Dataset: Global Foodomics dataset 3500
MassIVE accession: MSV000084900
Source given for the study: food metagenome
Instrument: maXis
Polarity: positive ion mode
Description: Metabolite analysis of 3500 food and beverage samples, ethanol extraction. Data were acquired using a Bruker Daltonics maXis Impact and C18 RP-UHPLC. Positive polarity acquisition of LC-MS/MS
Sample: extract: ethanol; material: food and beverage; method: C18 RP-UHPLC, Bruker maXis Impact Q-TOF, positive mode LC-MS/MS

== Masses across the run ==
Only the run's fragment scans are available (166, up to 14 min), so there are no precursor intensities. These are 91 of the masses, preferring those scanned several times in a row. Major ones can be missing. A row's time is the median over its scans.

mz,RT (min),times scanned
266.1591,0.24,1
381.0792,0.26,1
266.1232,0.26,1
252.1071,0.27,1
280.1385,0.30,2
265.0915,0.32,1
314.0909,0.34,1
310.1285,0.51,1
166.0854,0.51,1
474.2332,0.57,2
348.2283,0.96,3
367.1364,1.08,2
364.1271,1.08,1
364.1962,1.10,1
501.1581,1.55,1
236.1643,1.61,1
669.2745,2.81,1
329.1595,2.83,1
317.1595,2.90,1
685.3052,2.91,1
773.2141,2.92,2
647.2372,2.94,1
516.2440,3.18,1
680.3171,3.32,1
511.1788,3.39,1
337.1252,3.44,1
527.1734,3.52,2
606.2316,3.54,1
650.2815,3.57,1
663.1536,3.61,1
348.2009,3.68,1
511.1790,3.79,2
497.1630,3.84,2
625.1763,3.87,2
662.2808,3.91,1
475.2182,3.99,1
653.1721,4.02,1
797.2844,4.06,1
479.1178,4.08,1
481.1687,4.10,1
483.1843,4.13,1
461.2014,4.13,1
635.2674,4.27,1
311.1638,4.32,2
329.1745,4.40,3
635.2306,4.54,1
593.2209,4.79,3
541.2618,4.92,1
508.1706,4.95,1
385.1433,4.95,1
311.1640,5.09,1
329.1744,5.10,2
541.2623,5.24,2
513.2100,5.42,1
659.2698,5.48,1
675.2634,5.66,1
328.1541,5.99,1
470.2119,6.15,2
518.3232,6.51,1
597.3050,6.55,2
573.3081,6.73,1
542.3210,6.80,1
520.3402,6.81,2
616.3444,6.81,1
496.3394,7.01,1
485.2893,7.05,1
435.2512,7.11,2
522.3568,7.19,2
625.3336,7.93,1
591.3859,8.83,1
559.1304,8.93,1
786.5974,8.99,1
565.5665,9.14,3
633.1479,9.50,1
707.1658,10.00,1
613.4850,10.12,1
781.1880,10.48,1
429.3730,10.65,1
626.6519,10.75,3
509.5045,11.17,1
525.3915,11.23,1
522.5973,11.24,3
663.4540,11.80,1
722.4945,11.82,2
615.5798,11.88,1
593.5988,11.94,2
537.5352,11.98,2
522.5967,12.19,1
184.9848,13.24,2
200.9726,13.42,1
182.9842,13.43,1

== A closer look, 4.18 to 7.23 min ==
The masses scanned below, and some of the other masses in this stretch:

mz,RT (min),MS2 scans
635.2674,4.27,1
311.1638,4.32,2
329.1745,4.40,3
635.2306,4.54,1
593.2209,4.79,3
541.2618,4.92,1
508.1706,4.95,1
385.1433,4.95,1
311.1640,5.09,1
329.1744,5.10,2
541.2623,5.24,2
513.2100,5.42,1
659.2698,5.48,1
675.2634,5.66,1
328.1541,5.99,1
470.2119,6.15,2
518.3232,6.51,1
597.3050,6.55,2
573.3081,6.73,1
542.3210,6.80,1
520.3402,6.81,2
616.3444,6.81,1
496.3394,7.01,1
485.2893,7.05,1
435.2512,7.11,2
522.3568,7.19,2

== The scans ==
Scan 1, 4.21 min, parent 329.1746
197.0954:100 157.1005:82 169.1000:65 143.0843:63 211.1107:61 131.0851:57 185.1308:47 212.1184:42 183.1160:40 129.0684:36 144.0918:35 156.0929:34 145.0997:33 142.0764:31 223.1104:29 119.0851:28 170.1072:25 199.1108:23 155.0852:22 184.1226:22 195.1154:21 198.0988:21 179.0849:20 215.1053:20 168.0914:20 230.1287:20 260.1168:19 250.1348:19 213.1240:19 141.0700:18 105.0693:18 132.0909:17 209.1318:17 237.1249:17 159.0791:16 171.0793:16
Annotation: Composition C20H25O4+; not identified further. Confidence 1.00.
Annotated peaks: 250.1348: C18H18O+•; 230.1287: C15H18O2+•; 223.1104: C16H15O+ (C4H10O3 lost); 215.1053: C14H15O2+ (C6H10O2 lost); 212.1184: C15H16O+•; 211.1107: C15H15O+ (C5H10O3 lost); 209.1318: C16H17+ (C4H8O4 lost); 199.1108: C14H15O+ (C6H10O3 lost); 197.0954: C14H13O+ (C6H12O3 lost); 195.1154: C15H15+ (C5H10O4 lost); 185.1308: C14H17+ (C6H8O4 lost); 183.1160: C14H15+ (C6H10O4 lost); 179.0849: C14H11+ (C6H14O4 lost); 171.0793: C12H11O+ (C8H14O3 lost); 169.1000: C13H13+ (C7H12O4 lost); 159.0791: C11H11O+ (C9H14O3 lost); 157.1005: C12H13+ (C8H12O4 lost); 156.0929: C12H12+•; 155.0852: C12H11+ (C8H14O4 lost); 145.0997: C11H13+ (C9H12O4 lost); 144.0918: C11H12+•; 143.0843: C11H11+ (C9H14O4 lost); 142.0764: C11H10+•; 141.0700: C11H9+ (C9H16O4 lost); 131.0851: C10H11+ (C10H14O4 lost); 129.0684: C10H9+; 119.0851: C9H11+; 105.0693: C8H9+

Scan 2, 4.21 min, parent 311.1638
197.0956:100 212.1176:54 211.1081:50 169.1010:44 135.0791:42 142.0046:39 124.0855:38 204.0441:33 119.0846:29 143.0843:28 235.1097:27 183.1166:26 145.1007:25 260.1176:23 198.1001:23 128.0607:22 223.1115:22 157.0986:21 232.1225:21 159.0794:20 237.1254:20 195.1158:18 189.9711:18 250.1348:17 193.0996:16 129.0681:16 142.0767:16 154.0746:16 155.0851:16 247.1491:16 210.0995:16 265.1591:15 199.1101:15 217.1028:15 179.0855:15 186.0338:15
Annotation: Composition C20H23O3+; not identified further. Confidence 1.00.
Candidates for C20H22O3 [M+H]+, with the chance of each: 0.10 CC(C=CC=C(C)C1=Cc2cc(C)cc(C)c2OC1)=CC(=O)O; 0.90 none of these
Annotated peaks: 265.1591: C19H21O+ (CH2O2 lost); 260.1176: C19H16O+•; 250.1348: C18H18O+•; 237.1254: C17H17O+ (C3H6O2 lost); 235.1097: C17H15O+ (C3H8O2 lost); 232.1225: C18H16+•; 223.1115: C16H15O+ (C4H8O2 lost); 212.1176: C15H16O+•; 199.1101: C14H15O+ (C6H8O2 lost); 197.0956: C14H13O+ (C6H10O2 lost); 195.1158: C15H15+ (C5H8O3 lost); 193.0996: C15H13+ (C5H10O3 lost); 183.1166: C14H15+ (C6H8O3 lost); 179.0855: C14H11+ (C6H12O3 lost); 169.1010: C13H13+ (C7H10O3 lost); 159.0794: C11H11O+ (C9H12O2 lost); 155.0851: C12H11+ (C8H12O3 lost); 145.1007: C11H13+ (C9H10O3 lost); 143.0843: C11H11+ (C9H12O3 lost); 142.0767: C11H10+•; 135.0791: C9H11O+ (C11H12O2 lost); 128.0607: C10H8+•; 119.0846: C9H11+ (C11H12O3 lost)

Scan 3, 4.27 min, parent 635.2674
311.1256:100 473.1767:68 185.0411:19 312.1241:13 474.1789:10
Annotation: Ion C33H39N4O9+, likely [M+H]+ of C33H38N4O9; structure open. A better scan would help confirm this. Confidence 0.77.
Annotated peaks: 473.1767: C25H29O9+ (C8H10N4 lost); 312.1241: C21H16N2O+•; 311.1256: C19H19O4+

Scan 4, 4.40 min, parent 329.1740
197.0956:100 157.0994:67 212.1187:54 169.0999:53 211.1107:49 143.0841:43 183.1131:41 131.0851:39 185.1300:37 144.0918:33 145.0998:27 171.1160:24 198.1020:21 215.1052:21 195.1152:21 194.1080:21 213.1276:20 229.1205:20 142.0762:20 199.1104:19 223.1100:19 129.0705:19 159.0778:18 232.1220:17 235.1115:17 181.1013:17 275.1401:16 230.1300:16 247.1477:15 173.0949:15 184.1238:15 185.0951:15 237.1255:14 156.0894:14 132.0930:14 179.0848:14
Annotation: Ion C20H25O4+, likely [M+H]+ of C20H24O4; structure open. Confidence 0.87.
Annotated peaks: 247.1477: C19H19+; 237.1255: C17H17O+ (C3H8O3 lost); 235.1115: C17H15O+; 230.1300: C15H18O2+•; 229.1205: C15H17O2+ (C5H8O2 lost); 223.1100: C16H15O+ (C4H10O3 lost); 215.1052: C14H15O2+ (C6H10O2 lost); 213.1276: C15H17O+ (C5H8O3 lost); 212.1187: C15H16O+•; 211.1107: C15H15O+ (C5H10O3 lost); 199.1104: C14H15O+ (C6H10O3 lost); 198.1020: C14H14O+•; 197.0956: C14H13O+ (C6H12O3 lost); 195.1152: C15H15+ (C5H10O4 lost); 194.1080: C15H14+•; 185.0951: C13H13O+ (C7H12O3 lost); 184.1238: C14H16+•; 181.1013: C14H13+ (C6H12O4 lost); 179.0848: C14H11+ (C6H14O4 lost); 173.0949: C12H13O+ (C8H12O3 lost); 171.1160: C13H15+ (C7H10O4 lost); 169.0999: C13H13+ (C7H12O4 lost); 145.0998: C11H13+ (C9H12O4 lost); 144.0918: C11H12+•; 143.0841: C11H11+ (C9H14O4 lost); 142.0762: C11H10+•; 132.0930: C10H12+•; 131.0851: C10H11+ (C10H14O4 lost)

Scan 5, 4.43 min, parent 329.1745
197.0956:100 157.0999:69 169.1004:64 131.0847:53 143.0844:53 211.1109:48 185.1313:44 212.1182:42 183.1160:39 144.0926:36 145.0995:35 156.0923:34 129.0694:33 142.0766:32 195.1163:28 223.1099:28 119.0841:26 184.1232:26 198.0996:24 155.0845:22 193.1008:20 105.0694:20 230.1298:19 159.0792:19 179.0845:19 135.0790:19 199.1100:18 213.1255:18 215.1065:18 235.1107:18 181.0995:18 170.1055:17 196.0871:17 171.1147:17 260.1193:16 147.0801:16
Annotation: Composition C20H25O4+; not identified further. Confidence 1.00.
Annotated peaks: 260.1193: C19H16O+•; 235.1107: C17H15O+; 230.1298: C15H18O2+•; 223.1099: C16H15O+ (C4H10O3 lost); 215.1065: C14H15O2+ (C6H10O2 lost); 213.1255: C15H17O+ (C5H8O3 lost); 212.1182: C15H16O+•; 211.1109: C15H15O+ (C5H10O3 lost); 199.1100: C14H15O+ (C6H10O3 lost); 197.0956: C14H13O+ (C6H12O3 lost); 196.0871: C14H12O+•; 195.1163: C15H15+ (C5H10O4 lost); 193.1008: C15H13+ (C5H12O4 lost); 185.1313: C14H17+ (C6H8O4 lost); 184.1232: C14H16+•; 183.1160: C14H15+ (C6H10O4 lost); 181.0995: C14H13+ (C6H12O4 lost); 179.0845: C14H11+ (C6H14O4 lost); 169.1004: C13H13+ (C7H12O4 lost); 159.0792: C11H11O+ (C9H14O3 lost); 157.0999: C12H13+ (C8H12O4 lost); 156.0923: C12H12+•; 155.0845: C12H11+ (C8H14O4 lost); 147.0801: C10H11O+ (C10H14O3 lost); 144.0926: C11H12+•; 143.0844: C11H11+ (C9H14O4 lost); 142.0766: C11H10+•; 135.0790: C9H11O+ (C11H14O3 lost); 131.0847: C10H11+ (C10H14O4 lost); 129.0694: C10H9+; 119.0841: C9H11+; 105.0694: C8H9+

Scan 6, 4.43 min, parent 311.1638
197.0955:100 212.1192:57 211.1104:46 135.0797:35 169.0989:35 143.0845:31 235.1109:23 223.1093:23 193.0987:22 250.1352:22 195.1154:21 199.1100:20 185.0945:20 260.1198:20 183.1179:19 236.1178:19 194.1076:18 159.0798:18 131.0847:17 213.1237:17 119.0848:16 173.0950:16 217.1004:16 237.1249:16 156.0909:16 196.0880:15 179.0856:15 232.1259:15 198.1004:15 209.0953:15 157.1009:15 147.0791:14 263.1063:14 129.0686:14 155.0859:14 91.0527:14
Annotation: Comes out with scan 4, and the two masses fit one molecule, C20H24O4, as [M+H]+ there and [M+H-H2O]+ here. The ion is then C20H23O3+.
Annotated peaks: 263.1063: C18H15O2+; 260.1198: C19H16O+•; 250.1352: C18H18O+•; 236.1178: C17H16O+•; 235.1109: C17H15O+ (C3H8O2 lost); 217.1004: C17H13+; 212.1192: C15H16O+•; 211.1104: C15H15O+ (C5H8O2 lost); 209.0953: C15H13O+ (C5H10O2 lost); 199.1100: C14H15O+ (C6H8O2 lost); 197.0955: C14H13O+ (C6H10O2 lost); 196.0880: C14H12O+•; 195.1154: C15H15+ (C5H8O3 lost); 194.1076: C15H14+•; 185.0945: C13H13O+ (C7H10O2 lost); 179.0856: C14H11+ (C6H12O3 lost); 173.0950: C12H13O+ (C8H10O2 lost); 159.0798: C11H11O+ (C9H12O2 lost); 157.1009: C12H13+ (C8H10O3 lost); 155.0859: C12H11+ (C8H12O3 lost); 147.0791: C10H11O+ (C10H12O2 lost); 143.0845: C11H11+ (C9H12O3 lost); 135.0797: C9H11O+ (C11H12O2 lost); 131.0847: C10H11+ (C10H12O3 lost); 129.0686: C10H9+ (C10H14O3 lost); 119.0848: C9H11+ (C11H12O3 lost)

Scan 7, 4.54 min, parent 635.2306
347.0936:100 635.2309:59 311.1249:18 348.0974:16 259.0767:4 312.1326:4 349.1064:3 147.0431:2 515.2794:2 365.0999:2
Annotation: Ion formula probably C29H40NaO14+. Confidence 0.71.
Annotated peaks: 635.2309: C29H40NaO14+ precursor; 347.0936: C12H20NaO10+; 311.1249: C17H20NaO4+; 259.0767: C9H16NaO7+

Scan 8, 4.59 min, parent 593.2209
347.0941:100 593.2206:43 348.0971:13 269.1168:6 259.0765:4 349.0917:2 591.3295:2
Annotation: Ion C27H38NaO13+, likely [M+Na]+ of C27H38O13; structure open. Confidence 0.99.
Annotated peaks: 593.2206: C27H38NaO13+ precursor; 269.1168: C17H17O3+; 259.0765: C9H16NaO7+

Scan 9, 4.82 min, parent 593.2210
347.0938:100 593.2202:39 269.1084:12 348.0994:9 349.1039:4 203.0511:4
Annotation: Ion C27H38NaO13+, likely [M+Na]+ of C27H38O13; structure open. Confidence 0.98.

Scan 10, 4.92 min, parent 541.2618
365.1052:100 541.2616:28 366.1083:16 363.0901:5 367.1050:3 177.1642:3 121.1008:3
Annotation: Ion C25H42NaO11+, likely [M+Na]+ of C25H42O11; structure open. Confidence 0.98.

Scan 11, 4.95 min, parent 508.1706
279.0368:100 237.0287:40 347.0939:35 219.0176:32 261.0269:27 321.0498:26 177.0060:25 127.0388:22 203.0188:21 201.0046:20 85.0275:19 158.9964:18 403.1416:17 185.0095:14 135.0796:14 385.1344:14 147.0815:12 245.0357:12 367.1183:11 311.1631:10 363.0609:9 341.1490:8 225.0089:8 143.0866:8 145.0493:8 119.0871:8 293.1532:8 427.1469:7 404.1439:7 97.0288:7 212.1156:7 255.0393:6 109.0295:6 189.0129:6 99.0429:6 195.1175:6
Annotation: Fragments with one fitting formula: 127.0388 C6H7O3+, 97.0288 C5H5O2+, 85.0275 C4H5O2+. No formula scored well. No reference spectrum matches.

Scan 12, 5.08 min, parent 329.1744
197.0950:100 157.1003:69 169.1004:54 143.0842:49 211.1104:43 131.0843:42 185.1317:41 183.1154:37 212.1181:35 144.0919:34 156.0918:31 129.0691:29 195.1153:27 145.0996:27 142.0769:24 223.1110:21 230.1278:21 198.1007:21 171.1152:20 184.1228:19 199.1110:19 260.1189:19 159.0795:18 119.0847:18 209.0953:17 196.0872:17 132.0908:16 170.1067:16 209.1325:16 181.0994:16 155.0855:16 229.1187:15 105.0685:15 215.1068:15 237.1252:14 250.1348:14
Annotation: Composition C20H25O4+; not identified further. Confidence 1.00.
Annotated peaks: 260.1189: C19H16O+•; 250.1348: C18H18O+•; 237.1252: C17H17O+ (C3H8O3 lost); 230.1278: C15H18O2+•; 223.1110: C16H15O+ (C4H10O3 lost); 215.1068: C14H15O2+ (C6H10O2 lost); 212.1181: C15H16O+•; 211.1104: C15H15O+ (C5H10O3 lost); 209.1325: C16H17+ (C4H8O4 lost); 209.0953: C15H13O+ (C5H12O3 lost); 199.1110: C14H15O+ (C6H10O3 lost); 197.0950: C14H13O+ (C6H12O3 lost); 196.0872: C14H12O+•; 195.1153: C15H15+ (C5H10O4 lost); 185.1317: C14H17+ (C6H8O4 lost); 184.1228: C14H16+•; 183.1154: C14H15+ (C6H10O4 lost); 181.0994: C14H13+ (C6H12O4 lost); 171.1152: C13H15+ (C7H10O4 lost); 169.1004: C13H13+ (C7H12O4 lost); 159.0795: C11H11O+ (C9H14O3 lost); 157.1003: C12H13+ (C8H12O4 lost); 156.0918: C12H12+•; 155.0855: C12H11+ (C8H14O4 lost); 145.0996: C11H13+ (C9H12O4 lost); 144.0919: C11H12+•; 143.0842: C11H11+ (C9H14O4 lost); 142.0769: C11H10+•; 131.0843: C10H11+ (C10H14O4 lost); 129.0691: C10H9+; 119.0847: C9H11+; 105.0685: C8H9+

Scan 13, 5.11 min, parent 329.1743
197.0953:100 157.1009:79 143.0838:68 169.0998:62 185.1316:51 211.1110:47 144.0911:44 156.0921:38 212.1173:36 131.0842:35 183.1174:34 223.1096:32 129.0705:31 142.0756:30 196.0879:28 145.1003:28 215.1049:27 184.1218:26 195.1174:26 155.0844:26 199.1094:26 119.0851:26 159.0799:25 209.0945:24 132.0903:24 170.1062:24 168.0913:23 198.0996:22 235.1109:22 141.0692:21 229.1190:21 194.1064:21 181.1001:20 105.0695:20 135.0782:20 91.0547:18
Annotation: Ion C20H25O4+, likely [M+H]+ of C20H24O4; structure open. Confidence 0.87.
Annotated peaks: 235.1109: C17H15O+; 223.1096: C16H15O+ (C4H10O3 lost); 215.1049: C14H15O2+ (C6H10O2 lost); 211.1110: C15H15O+ (C5H10O3 lost); 209.0945: C15H13O+ (C5H12O3 lost); 197.0953: C14H13O+ (C6H12O3 lost); 196.0879: C14H12O+•; 185.1316: C14H17+ (C6H8O4 lost); 181.1001: C14H13+ (C6H12O4 lost); 169.0998: C13H13+ (C7H12O4 lost); 159.0799: C11H11O+ (C9H14O3 lost); 157.1009: C12H13+ (C8H12O4 lost); 156.0921: C12H12+•; 155.0844: C12H11+ (C8H14O4 lost); 145.1003: C11H13+ (C9H12O4 lost); 141.0692: C11H9+ (C9H16O4 lost); 131.0842: C10H11+ (C10H14O4 lost); 119.0851: C9H11+; 105.0695: C8H9+; 91.0547: C7H7+

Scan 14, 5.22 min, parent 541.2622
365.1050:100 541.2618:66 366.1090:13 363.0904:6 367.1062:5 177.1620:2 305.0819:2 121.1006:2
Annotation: Ion C25H42NaO11+, likely [M+Na]+ of C25H42O11; structure open. Confidence 0.98.

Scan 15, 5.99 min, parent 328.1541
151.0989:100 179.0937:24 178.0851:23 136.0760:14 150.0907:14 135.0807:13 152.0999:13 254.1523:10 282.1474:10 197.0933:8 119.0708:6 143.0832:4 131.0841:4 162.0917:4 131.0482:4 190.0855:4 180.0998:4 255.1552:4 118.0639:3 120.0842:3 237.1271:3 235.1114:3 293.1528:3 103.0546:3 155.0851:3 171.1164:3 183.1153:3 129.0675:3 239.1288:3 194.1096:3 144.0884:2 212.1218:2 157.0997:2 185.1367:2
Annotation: Ion formula probably C19H22NO4+. Confidence 0.74.
Annotated peaks: 282.1474: C18H20NO2+ (CH2O2 lost); 254.1523: C17H20NO+ (C2H2O3 lost); 179.0937: C10H13NO2+•; 178.0851: C10H12NO2+ (C9H10O2 lost); 151.0989: C9H13NO+•; 150.0907: C9H12NO+ (C10H10O3 lost); 136.0760: C8H10NO+ (C11H12O3 lost); 135.0807: C9H11O+ (C10H11NO3 lost)

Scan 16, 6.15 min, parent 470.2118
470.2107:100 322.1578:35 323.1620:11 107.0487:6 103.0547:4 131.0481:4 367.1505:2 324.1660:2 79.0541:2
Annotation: Fragments with one fitting formula: 103.0547 C8H7+. Candidate ion formulas, none certain: C25H32N3O4S+, score 0.08. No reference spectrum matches.

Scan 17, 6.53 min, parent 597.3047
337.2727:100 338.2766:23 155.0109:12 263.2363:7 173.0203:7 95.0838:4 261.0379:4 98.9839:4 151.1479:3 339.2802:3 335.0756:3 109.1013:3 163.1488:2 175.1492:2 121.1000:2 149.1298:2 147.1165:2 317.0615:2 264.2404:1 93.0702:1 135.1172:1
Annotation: Tentatively the lipid LPI 18:2 (C27H49O12P, [M+H]+). Confidence 0.67.
Annotated peaks: 337.2727: C21H37O3+; 263.2363: C18H31O+; 261.0379: C13H9O6+; 173.0203: C3H10O6P+

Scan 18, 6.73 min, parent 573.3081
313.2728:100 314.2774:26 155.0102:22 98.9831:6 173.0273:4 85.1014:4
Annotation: Likely the lipid LPI 16:0 (C25H49O12P, [M+H]+). Confidence 0.88.
Annotated peaks: 313.2728: C19H37O3+; 155.0102: C3H8O5P+; 98.9831: H4O4P+

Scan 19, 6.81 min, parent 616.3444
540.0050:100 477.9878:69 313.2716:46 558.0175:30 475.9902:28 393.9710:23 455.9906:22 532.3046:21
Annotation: Composition C27H55NO12P+; not identified further. Much of the strong signal is not assigned to this ion.

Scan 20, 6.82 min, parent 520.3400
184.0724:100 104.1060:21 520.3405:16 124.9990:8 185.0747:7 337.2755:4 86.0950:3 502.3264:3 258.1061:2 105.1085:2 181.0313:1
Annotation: Level 3: LPC 18:2 | C26H50NO7P | [M+H]+.
Annotated peaks: 520.3405: C26H51NO7P+ precursor; 184.0724: C5H15NO4P+; 124.9990: C2H6O4P+; 104.1060: C5H14NO+

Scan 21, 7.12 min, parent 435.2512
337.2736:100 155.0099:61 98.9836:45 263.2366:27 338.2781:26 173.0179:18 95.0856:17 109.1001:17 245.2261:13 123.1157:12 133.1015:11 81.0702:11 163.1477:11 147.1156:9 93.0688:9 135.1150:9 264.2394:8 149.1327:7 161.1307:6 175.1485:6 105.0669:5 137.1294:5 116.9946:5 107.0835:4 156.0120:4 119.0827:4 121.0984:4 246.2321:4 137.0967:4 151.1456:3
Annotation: Tentatively the lipid LPA 18:2 (C21H39O7P, [M+H]+). Confidence 0.58.
Annotated peaks: 337.2736: C21H37O3+ (H3PO4 lost); 263.2366: C18H31O+ (C3H9O6P lost); 245.2261: C18H29+; 175.1485: C13H19+; 163.1477: C12H19+; 155.0099: C3H8O5P+; 149.1327: C11H17+; 147.1156: C11H15+; 133.1015: C10H13+; 123.1157: C9H15+; 109.1001: C8H13+; 98.9836: H4O4P+; 95.0856: C7H11+; 93.0688: C7H9+; 81.0702: C6H9+

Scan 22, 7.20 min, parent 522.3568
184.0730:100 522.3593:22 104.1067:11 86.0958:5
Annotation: Composition C26H53NO7P+; not identified further. Confidence 1.00. Likely class: Glycerophospholipids.
Annotated peaks: 522.3593: C26H53NO7P+ precursor; 184.0730: C5H15NO4P+; 104.1067: C5H14NO+; 86.0958: C5H12N+

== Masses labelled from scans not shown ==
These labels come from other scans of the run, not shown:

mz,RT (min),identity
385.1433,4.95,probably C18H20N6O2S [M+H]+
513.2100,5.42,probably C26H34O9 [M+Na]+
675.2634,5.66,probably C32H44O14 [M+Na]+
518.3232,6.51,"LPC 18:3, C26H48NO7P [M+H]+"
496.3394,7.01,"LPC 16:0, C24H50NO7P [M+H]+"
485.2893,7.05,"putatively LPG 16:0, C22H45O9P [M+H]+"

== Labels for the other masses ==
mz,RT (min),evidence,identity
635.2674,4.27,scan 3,probably C33H38N4O9 [M+H]+
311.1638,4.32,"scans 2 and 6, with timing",probably [M+H-H2O]+ of the molecule that gives 329.1745 (C20H24O4)
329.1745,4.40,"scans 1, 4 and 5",probably C20H24O4 [M+H]+
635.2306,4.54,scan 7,tentatively C29H40NaO14+
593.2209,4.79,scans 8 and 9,probably C27H38O13 [M+Na]+
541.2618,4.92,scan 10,probably C25H42O11 [M+Na]+
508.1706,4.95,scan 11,unassigned
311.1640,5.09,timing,probably [M+H-H2O]+ of the molecule that gives 329.1744 (C20H24O4)
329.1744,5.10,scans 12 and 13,probably C20H24O4 [M+H]+
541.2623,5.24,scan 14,probably C25H42O11 [M+Na]+
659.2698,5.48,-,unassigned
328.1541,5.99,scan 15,tentatively C19H22NO4+
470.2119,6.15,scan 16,unassigned
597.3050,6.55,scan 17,"tentatively LPI 18:2, C27H49O12P [M+H]+"
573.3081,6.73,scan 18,"likely LPI 16:0, C25H49O12P [M+H]+"
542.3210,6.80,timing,probably [M+Na]+ of the molecule that gives 520.3402 (LPC 18:2)
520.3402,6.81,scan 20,"LPC 18:2, C26H50NO7P [M+H]+"
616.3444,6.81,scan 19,probably C27H55NO12P+ (the spectrum may be mixed)
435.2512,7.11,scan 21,"tentatively LPA 18:2, C21H39O7P [M+H]+"
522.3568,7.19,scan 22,C26H53NO7P+

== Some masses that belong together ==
- At 4.40 min, 2 masses probably come from one molecule, C20H24O4: 329.1745 [M+H]+ and 311.1638 [M+H-H2O]+.
- At 5.10 min, 2 masses probably come from one molecule, C20H24O4: 329.1744 [M+H]+ and 311.1640 [M+H-H2O]+.
- At 6.81 min, 2 masses probably come from one molecule, LPC 18:2 (C26H50NO7P): 520.3402 [M+H]+ and 542.3210 [M+Na]+.